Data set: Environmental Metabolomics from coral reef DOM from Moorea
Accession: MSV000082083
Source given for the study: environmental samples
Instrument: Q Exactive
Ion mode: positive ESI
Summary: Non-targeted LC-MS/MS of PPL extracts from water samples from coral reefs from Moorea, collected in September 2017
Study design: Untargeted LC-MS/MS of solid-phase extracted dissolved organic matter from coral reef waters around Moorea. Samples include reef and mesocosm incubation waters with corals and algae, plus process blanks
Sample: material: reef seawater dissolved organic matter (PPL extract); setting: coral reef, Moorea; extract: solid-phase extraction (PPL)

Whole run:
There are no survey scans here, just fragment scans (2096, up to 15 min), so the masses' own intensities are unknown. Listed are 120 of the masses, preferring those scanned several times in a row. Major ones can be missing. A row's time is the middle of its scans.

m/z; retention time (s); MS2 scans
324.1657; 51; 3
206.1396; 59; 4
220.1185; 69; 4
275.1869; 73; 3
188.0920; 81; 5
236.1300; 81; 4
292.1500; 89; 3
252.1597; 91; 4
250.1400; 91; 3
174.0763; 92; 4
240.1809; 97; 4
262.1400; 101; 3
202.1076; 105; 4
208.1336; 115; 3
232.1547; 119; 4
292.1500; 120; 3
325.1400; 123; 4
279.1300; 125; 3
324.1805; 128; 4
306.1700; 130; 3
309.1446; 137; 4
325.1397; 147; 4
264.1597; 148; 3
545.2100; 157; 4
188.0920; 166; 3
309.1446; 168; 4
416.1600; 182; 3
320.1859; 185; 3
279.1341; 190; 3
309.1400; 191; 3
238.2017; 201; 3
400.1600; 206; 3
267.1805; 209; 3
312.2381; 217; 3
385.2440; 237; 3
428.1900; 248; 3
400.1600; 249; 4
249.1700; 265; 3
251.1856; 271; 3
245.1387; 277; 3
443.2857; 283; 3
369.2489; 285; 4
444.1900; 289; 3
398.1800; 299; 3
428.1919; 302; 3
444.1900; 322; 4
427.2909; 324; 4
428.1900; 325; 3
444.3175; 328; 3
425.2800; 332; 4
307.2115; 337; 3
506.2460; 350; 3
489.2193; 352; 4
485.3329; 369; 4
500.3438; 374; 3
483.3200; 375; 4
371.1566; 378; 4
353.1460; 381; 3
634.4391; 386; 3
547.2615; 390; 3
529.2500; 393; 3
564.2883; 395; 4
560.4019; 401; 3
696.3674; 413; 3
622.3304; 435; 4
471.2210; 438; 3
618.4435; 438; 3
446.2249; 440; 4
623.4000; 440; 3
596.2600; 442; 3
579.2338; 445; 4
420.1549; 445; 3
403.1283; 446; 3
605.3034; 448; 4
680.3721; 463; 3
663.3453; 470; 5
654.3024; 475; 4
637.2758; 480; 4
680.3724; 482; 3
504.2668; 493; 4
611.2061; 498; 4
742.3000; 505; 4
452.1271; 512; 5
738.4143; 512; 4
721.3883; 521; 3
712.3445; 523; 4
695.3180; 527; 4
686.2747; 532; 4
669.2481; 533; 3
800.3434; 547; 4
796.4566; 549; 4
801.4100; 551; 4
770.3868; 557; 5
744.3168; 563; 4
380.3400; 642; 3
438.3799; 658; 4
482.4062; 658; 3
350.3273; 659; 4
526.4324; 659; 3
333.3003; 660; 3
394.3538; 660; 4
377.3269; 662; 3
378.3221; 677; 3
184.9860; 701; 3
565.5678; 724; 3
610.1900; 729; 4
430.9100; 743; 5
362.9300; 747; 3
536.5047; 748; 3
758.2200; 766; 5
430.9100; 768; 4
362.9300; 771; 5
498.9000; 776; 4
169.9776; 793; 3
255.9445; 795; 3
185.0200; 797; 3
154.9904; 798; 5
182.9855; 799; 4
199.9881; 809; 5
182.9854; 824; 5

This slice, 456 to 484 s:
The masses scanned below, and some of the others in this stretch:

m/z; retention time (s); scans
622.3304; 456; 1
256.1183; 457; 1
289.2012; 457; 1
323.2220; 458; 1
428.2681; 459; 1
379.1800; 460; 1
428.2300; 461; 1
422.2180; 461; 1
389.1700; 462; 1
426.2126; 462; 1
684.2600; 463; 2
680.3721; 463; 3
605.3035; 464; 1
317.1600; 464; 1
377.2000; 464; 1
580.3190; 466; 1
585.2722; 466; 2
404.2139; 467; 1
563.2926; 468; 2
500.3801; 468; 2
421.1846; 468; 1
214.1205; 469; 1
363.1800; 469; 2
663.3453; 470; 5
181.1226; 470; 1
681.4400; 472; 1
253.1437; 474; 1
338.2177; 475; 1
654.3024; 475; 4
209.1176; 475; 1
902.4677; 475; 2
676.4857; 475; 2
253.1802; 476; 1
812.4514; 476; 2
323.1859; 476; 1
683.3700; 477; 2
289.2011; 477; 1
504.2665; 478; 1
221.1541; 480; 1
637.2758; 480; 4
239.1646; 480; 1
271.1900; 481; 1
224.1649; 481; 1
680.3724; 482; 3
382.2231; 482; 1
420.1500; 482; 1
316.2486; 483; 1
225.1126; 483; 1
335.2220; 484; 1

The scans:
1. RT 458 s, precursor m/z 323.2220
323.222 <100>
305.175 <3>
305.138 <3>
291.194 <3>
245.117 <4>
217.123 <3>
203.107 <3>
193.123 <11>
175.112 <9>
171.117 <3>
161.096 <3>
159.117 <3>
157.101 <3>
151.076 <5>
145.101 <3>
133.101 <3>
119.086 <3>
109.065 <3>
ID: The ion is C19H31O4+. This scan alone may not settle the call.

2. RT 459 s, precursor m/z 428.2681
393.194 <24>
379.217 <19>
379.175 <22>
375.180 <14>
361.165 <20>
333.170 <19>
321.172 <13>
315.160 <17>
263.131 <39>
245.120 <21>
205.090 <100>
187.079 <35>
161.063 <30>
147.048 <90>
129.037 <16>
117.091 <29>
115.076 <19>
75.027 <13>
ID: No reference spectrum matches. No confident formula. Small ions: 117.091 C6H13O2+, 115.076 C6H11O2+.

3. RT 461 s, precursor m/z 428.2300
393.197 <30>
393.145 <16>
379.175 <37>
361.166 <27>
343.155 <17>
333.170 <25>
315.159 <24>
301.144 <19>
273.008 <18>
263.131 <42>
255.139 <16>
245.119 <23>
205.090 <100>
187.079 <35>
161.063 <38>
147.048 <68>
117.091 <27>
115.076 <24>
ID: Tentative composition C21H34NO8+. This scan alone may not settle the call.

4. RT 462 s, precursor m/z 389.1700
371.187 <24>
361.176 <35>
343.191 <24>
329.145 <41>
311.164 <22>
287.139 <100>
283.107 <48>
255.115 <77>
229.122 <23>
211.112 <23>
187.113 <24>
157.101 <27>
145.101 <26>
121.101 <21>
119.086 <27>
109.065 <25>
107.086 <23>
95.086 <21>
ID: Likely formula C20H24N2O6 ([M+H]+, ion C20H25N2O6+). This scan alone may not settle the call.

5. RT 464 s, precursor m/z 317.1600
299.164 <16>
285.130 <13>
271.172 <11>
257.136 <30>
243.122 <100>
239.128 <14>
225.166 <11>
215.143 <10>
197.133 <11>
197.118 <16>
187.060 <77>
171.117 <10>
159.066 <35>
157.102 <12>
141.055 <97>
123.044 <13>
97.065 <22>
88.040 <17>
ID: Peaks explained: 243.122 C12H19O5+, 187.060 C8H11O5+, 159.066 C7H11O4+, 141.055 C7H9O3+. Likely formula C15H24O7 ([M+H]+, ion C15H25O7+).

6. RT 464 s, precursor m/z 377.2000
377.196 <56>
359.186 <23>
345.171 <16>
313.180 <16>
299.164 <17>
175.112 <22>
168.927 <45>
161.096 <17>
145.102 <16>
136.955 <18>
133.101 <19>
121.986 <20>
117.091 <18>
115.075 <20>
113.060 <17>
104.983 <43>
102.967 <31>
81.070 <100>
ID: Reads as calcium adduct ion (CaC17H36NO3Cl+).

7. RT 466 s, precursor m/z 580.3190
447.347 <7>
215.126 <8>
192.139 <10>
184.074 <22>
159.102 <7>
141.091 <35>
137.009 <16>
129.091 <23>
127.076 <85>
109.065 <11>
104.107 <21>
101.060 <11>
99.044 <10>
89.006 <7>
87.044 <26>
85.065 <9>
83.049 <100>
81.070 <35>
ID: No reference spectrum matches. No confident formula. Small ions: 141.091 C8H13O2+, 127.076 C7H11O2+, 87.044 C4H7O2+, 83.049 C5H7O+, 81.070 C6H9+.

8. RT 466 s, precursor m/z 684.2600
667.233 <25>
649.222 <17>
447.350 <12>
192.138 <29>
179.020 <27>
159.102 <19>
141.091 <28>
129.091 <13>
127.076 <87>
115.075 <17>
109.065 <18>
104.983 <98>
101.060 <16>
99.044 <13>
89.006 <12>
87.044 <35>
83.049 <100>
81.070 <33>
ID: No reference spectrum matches. No confident formula. Neutral losses: NH3 to 667.233, H2O + NH3 to 649.222. Small ions: 141.091 C8H13O2+, 127.076 C7H11O2+, 87.044 C4H7O2+, 83.049 C5H7O+, 81.070 C6H9+.

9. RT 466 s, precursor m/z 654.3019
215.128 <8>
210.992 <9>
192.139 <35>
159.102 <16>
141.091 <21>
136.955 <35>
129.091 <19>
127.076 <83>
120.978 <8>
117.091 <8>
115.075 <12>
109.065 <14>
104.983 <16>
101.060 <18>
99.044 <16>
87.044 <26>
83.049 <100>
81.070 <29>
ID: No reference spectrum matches. No confident formula. Small ions: 141.091 C8H13O2+, 127.076 C7H11O2+, 87.044 C4H7O2+, 83.049 C5H7O+, 81.070 C6H9+.

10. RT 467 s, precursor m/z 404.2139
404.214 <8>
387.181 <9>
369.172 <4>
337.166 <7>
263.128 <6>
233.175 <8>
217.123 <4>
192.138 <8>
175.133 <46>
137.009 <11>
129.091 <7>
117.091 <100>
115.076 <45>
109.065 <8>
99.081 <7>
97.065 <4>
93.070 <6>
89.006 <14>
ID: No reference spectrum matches. Ranked ion formulas (unconfirmed): C15H34NO11+ 0.22. Small ions: 129.091 C7H13O2+, 117.091 C6H13O2+, 115.076 C6H11O2+, 109.065 C7H9O+, 99.081 C6H11O+.

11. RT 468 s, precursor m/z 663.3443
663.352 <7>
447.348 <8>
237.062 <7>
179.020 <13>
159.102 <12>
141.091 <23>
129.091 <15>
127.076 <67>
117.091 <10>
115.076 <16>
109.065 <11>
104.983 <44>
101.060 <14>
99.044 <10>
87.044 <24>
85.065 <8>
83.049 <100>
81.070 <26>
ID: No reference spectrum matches. No confident formula. Small ions: 141.091 C8H13O2+, 127.076 C7H11O2+, 87.044 C4H7O2+, 83.049 C5H7O+, 81.070 C6H9+.

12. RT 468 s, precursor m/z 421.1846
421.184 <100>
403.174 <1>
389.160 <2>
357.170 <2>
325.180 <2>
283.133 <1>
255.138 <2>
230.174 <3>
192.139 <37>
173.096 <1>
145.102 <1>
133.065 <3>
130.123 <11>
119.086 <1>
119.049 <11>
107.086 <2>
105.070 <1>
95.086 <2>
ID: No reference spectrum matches. No confident formula. Small ions: 130.123 C7H16NO+, 107.086 C8H11+.

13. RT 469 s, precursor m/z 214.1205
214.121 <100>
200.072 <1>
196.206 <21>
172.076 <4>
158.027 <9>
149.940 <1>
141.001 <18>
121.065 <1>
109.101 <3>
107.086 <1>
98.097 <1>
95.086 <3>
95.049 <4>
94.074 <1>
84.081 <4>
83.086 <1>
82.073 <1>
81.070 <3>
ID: The ion is C12H17NNaO+. Another ion of the same compound would help confirm this.

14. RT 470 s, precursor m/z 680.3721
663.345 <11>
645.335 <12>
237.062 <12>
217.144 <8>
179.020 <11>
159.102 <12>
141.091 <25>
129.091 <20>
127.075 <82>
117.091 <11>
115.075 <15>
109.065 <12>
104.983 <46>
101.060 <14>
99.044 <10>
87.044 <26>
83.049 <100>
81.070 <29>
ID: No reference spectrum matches. Ranked ion formulas (unconfirmed): C32H55N3NaO11+ 0.13. Neutral losses: NH3 to 663.345, H2O + NH3 to 645.335. Small ions: 141.091 C8H13O2+, 127.075 C7H11O2+, 87.044 C4H7O2+, 83.049 C5H7O+, 81.070 C6H9+.

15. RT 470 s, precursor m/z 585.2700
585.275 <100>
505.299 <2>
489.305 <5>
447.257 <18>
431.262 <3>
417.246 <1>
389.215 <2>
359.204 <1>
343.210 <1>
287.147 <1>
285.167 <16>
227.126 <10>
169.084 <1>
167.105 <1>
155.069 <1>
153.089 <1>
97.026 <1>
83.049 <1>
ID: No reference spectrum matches. Ranked ion formulas (unconfirmed): C27H46NaO10S+ 0.12.

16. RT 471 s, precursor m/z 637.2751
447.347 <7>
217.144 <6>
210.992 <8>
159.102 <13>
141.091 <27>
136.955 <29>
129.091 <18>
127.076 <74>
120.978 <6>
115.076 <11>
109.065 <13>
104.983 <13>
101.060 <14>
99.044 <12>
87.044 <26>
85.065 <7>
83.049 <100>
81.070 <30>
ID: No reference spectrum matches. No confident formula. Small ions: 141.091 C8H13O2+, 127.076 C7H11O2+, 87.044 C4H7O2+, 83.049 C5H7O+, 81.070 C6H9+.

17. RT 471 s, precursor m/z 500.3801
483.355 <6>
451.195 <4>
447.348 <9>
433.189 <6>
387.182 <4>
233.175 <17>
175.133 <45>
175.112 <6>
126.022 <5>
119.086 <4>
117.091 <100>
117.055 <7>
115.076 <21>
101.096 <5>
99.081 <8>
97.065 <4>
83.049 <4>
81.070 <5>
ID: Assigned product ions: 233.175 C12H25O4+, 175.133 C9H19O3+, 117.091 C6H13O2+, 115.076 C6H11O2+. [M+NH4]+ of C24H50O9, probably PPG (8), CC(O)COC(C)COC(C)COC(C)COC(C)COC(C)COC(C)COC(C)CO. Likely class: Organooxygen compounds.
Chance of each structure for C24H50O9 [M+NH4]+: PPG (8), CC(O)COC(C)COC(C)COC(C)COC(C)COC(C)COC(C)COC(C)CO (0.73) | OCCCOCCCOCCCOCCCOCCCOCCCOCCCOCCCO (0.05) | CC(O)COC(C)COC(C)COC(C)COCC(C)OCC(C)OCC(C)OCC(C)O (0.04) | not listed (0.18)

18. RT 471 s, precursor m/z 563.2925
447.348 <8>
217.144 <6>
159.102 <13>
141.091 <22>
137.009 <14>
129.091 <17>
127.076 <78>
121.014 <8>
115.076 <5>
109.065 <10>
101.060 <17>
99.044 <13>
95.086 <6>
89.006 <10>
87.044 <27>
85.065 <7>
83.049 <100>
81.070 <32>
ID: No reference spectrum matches. Ranked ion formulas (unconfirmed): C24H43N4O11+ 0.29. Small ions: 141.091 C8H13O2+, 127.076 C7H11O2+, 87.044 C4H7O2+, 83.049 C5H7O+, 81.070 C6H9+.

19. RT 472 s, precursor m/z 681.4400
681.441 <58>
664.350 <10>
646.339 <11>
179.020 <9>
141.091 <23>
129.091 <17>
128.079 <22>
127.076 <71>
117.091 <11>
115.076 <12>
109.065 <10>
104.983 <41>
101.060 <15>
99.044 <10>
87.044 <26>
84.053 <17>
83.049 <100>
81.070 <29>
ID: Likely formula C32H66O13 ([M+Na]+, ion C32H66NaO13+). Another ion of the same compound would help confirm this.

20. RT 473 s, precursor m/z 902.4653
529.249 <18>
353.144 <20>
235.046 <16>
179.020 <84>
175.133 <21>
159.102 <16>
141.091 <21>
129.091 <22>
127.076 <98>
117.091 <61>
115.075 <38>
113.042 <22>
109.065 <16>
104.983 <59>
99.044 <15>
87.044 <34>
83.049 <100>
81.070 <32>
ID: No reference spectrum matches. No confident formula. Small ions: 127.076 C7H11O2+, 117.091 C6H13O2+, 115.075 C6H11O2+, 87.044 C4H7O2+, 83.049 C5H7O+.

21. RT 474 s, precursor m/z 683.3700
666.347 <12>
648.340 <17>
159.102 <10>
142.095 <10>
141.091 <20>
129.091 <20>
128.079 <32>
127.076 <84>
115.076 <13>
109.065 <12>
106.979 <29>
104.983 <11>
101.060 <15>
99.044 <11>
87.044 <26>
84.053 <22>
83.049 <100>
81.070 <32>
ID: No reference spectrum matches. Ranked ion formulas (unconfirmed): C41H51N2O7+ 0.34; C29H55N4O14+ 0.16. Small ions: 129.091 C7H13O2+, 127.076 C7H11O2+, 87.044 C4H7O2+, 83.049 C5H7O+, 81.070 C6H9+.

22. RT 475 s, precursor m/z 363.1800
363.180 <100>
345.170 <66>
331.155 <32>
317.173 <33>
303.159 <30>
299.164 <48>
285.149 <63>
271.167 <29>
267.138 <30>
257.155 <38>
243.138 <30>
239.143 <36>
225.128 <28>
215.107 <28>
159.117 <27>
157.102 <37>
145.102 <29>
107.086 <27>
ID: Fragment formulas: 345.170 C20H25O5+, 299.164 C19H23O3+, 285.149 C18H21O3+, 257.155 C17H21O2+. Likely formula C20H26O6 ([M+H]+, ion C20H27O6+).

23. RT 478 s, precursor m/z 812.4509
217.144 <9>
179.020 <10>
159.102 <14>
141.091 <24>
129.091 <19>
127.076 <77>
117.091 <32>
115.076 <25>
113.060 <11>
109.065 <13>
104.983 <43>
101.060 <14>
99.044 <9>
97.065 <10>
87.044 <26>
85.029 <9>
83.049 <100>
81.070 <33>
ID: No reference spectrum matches. No confident formula. Small ions: 127.076 C7H11O2+, 117.091 C6H13O2+, 87.044 C4H7O2+, 83.049 C5H7O+, 81.070 C6H9+.

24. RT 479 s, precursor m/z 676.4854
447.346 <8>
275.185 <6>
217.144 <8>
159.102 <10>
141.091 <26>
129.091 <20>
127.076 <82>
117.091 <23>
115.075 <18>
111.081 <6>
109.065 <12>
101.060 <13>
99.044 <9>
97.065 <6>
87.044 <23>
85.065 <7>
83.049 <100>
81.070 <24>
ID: Appears at about the same time as scan 19, and together they fit one molecule, C32H66O13, as [M+Na]+ there and [M+NH4]+ here. So this ion is probably C32H70NO13+.

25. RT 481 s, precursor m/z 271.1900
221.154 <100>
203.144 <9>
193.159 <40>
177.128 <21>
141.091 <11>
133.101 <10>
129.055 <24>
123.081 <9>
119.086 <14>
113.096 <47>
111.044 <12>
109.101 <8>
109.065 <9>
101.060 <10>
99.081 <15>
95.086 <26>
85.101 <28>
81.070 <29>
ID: Fragments: 221.154 C14H21O2+, 193.159 C13H21O+, 113.096 C7H13O+, 95.086 C7H11+, 85.101 C6H13+, 81.070 C6H9+. Likely formula C15H26O4 ([M+H]+, ion C15H27O4+).

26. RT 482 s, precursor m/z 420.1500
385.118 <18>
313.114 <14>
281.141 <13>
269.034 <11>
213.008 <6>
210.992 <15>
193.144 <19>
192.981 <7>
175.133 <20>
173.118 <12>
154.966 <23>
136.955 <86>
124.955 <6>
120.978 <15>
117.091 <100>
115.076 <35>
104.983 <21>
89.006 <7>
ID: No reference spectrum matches. No confident formula. Small ions: 173.118 C9H17O3+, 117.091 C6H13O2+, 115.076 C6H11O2+.

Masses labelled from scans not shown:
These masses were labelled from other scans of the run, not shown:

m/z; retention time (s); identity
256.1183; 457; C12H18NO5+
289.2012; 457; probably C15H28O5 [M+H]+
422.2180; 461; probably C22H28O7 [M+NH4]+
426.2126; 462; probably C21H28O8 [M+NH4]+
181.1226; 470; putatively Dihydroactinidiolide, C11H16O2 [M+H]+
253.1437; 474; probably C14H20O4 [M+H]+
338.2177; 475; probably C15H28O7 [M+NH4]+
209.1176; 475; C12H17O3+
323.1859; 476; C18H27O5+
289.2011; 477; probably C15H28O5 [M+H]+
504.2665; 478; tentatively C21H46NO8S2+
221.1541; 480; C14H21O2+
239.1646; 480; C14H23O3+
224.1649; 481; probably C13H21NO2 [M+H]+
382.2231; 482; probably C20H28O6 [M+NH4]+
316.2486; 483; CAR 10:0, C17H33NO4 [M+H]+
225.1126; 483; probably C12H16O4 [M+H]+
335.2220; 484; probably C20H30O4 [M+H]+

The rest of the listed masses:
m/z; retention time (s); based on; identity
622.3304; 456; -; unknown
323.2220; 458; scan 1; probably C19H31O4+
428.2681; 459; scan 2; unknown
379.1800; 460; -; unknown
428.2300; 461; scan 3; tentatively C21H34NO8+
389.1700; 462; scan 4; probably C20H24N2O6 [M+H]+
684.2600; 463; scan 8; unknown
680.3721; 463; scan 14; unknown
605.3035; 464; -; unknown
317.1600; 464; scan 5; probably C15H24O7 [M+H]+
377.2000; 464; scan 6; probably a calcium adduct ion
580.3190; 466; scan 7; unknown
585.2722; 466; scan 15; unknown
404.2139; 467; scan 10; unknown
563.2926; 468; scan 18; unknown
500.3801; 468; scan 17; likely PPG (8), C24H50O9 [M+NH4]+, usually a lab contaminant
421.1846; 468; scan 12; unknown
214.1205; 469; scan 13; probably C12H17NNaO+
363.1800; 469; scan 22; probably C20H26O6 [M+H]+
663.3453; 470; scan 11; unknown
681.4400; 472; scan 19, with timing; probably [M+Na]+ of the molecule that gives 676.4857 (C32H66O13)
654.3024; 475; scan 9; unknown
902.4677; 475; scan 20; unknown
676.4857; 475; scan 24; probably C32H66O13 [M+NH4]+
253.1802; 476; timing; probably [M+H-2H2O]+ of the molecule that gives 289.2011 (C15H28O5)
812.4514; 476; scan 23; unknown
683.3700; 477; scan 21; unknown
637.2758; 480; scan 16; unknown
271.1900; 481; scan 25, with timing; probably [M+H-H2O]+ of the molecule that gives 289.2011 (C15H28O5)
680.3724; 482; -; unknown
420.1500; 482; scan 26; unknown

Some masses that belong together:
- At 475 s, 2 masses probably come from one molecule, C32H66O13: 676.4857 [M+NH4]+ and 681.4400 [M+Na]+.
- At 477 s, 3 masses probably come from one molecule, C15H28O5: 289.2011 [M+H]+, 271.1900 [M+H-H2O]+ and 253.1802 [M+H-2H2O]+.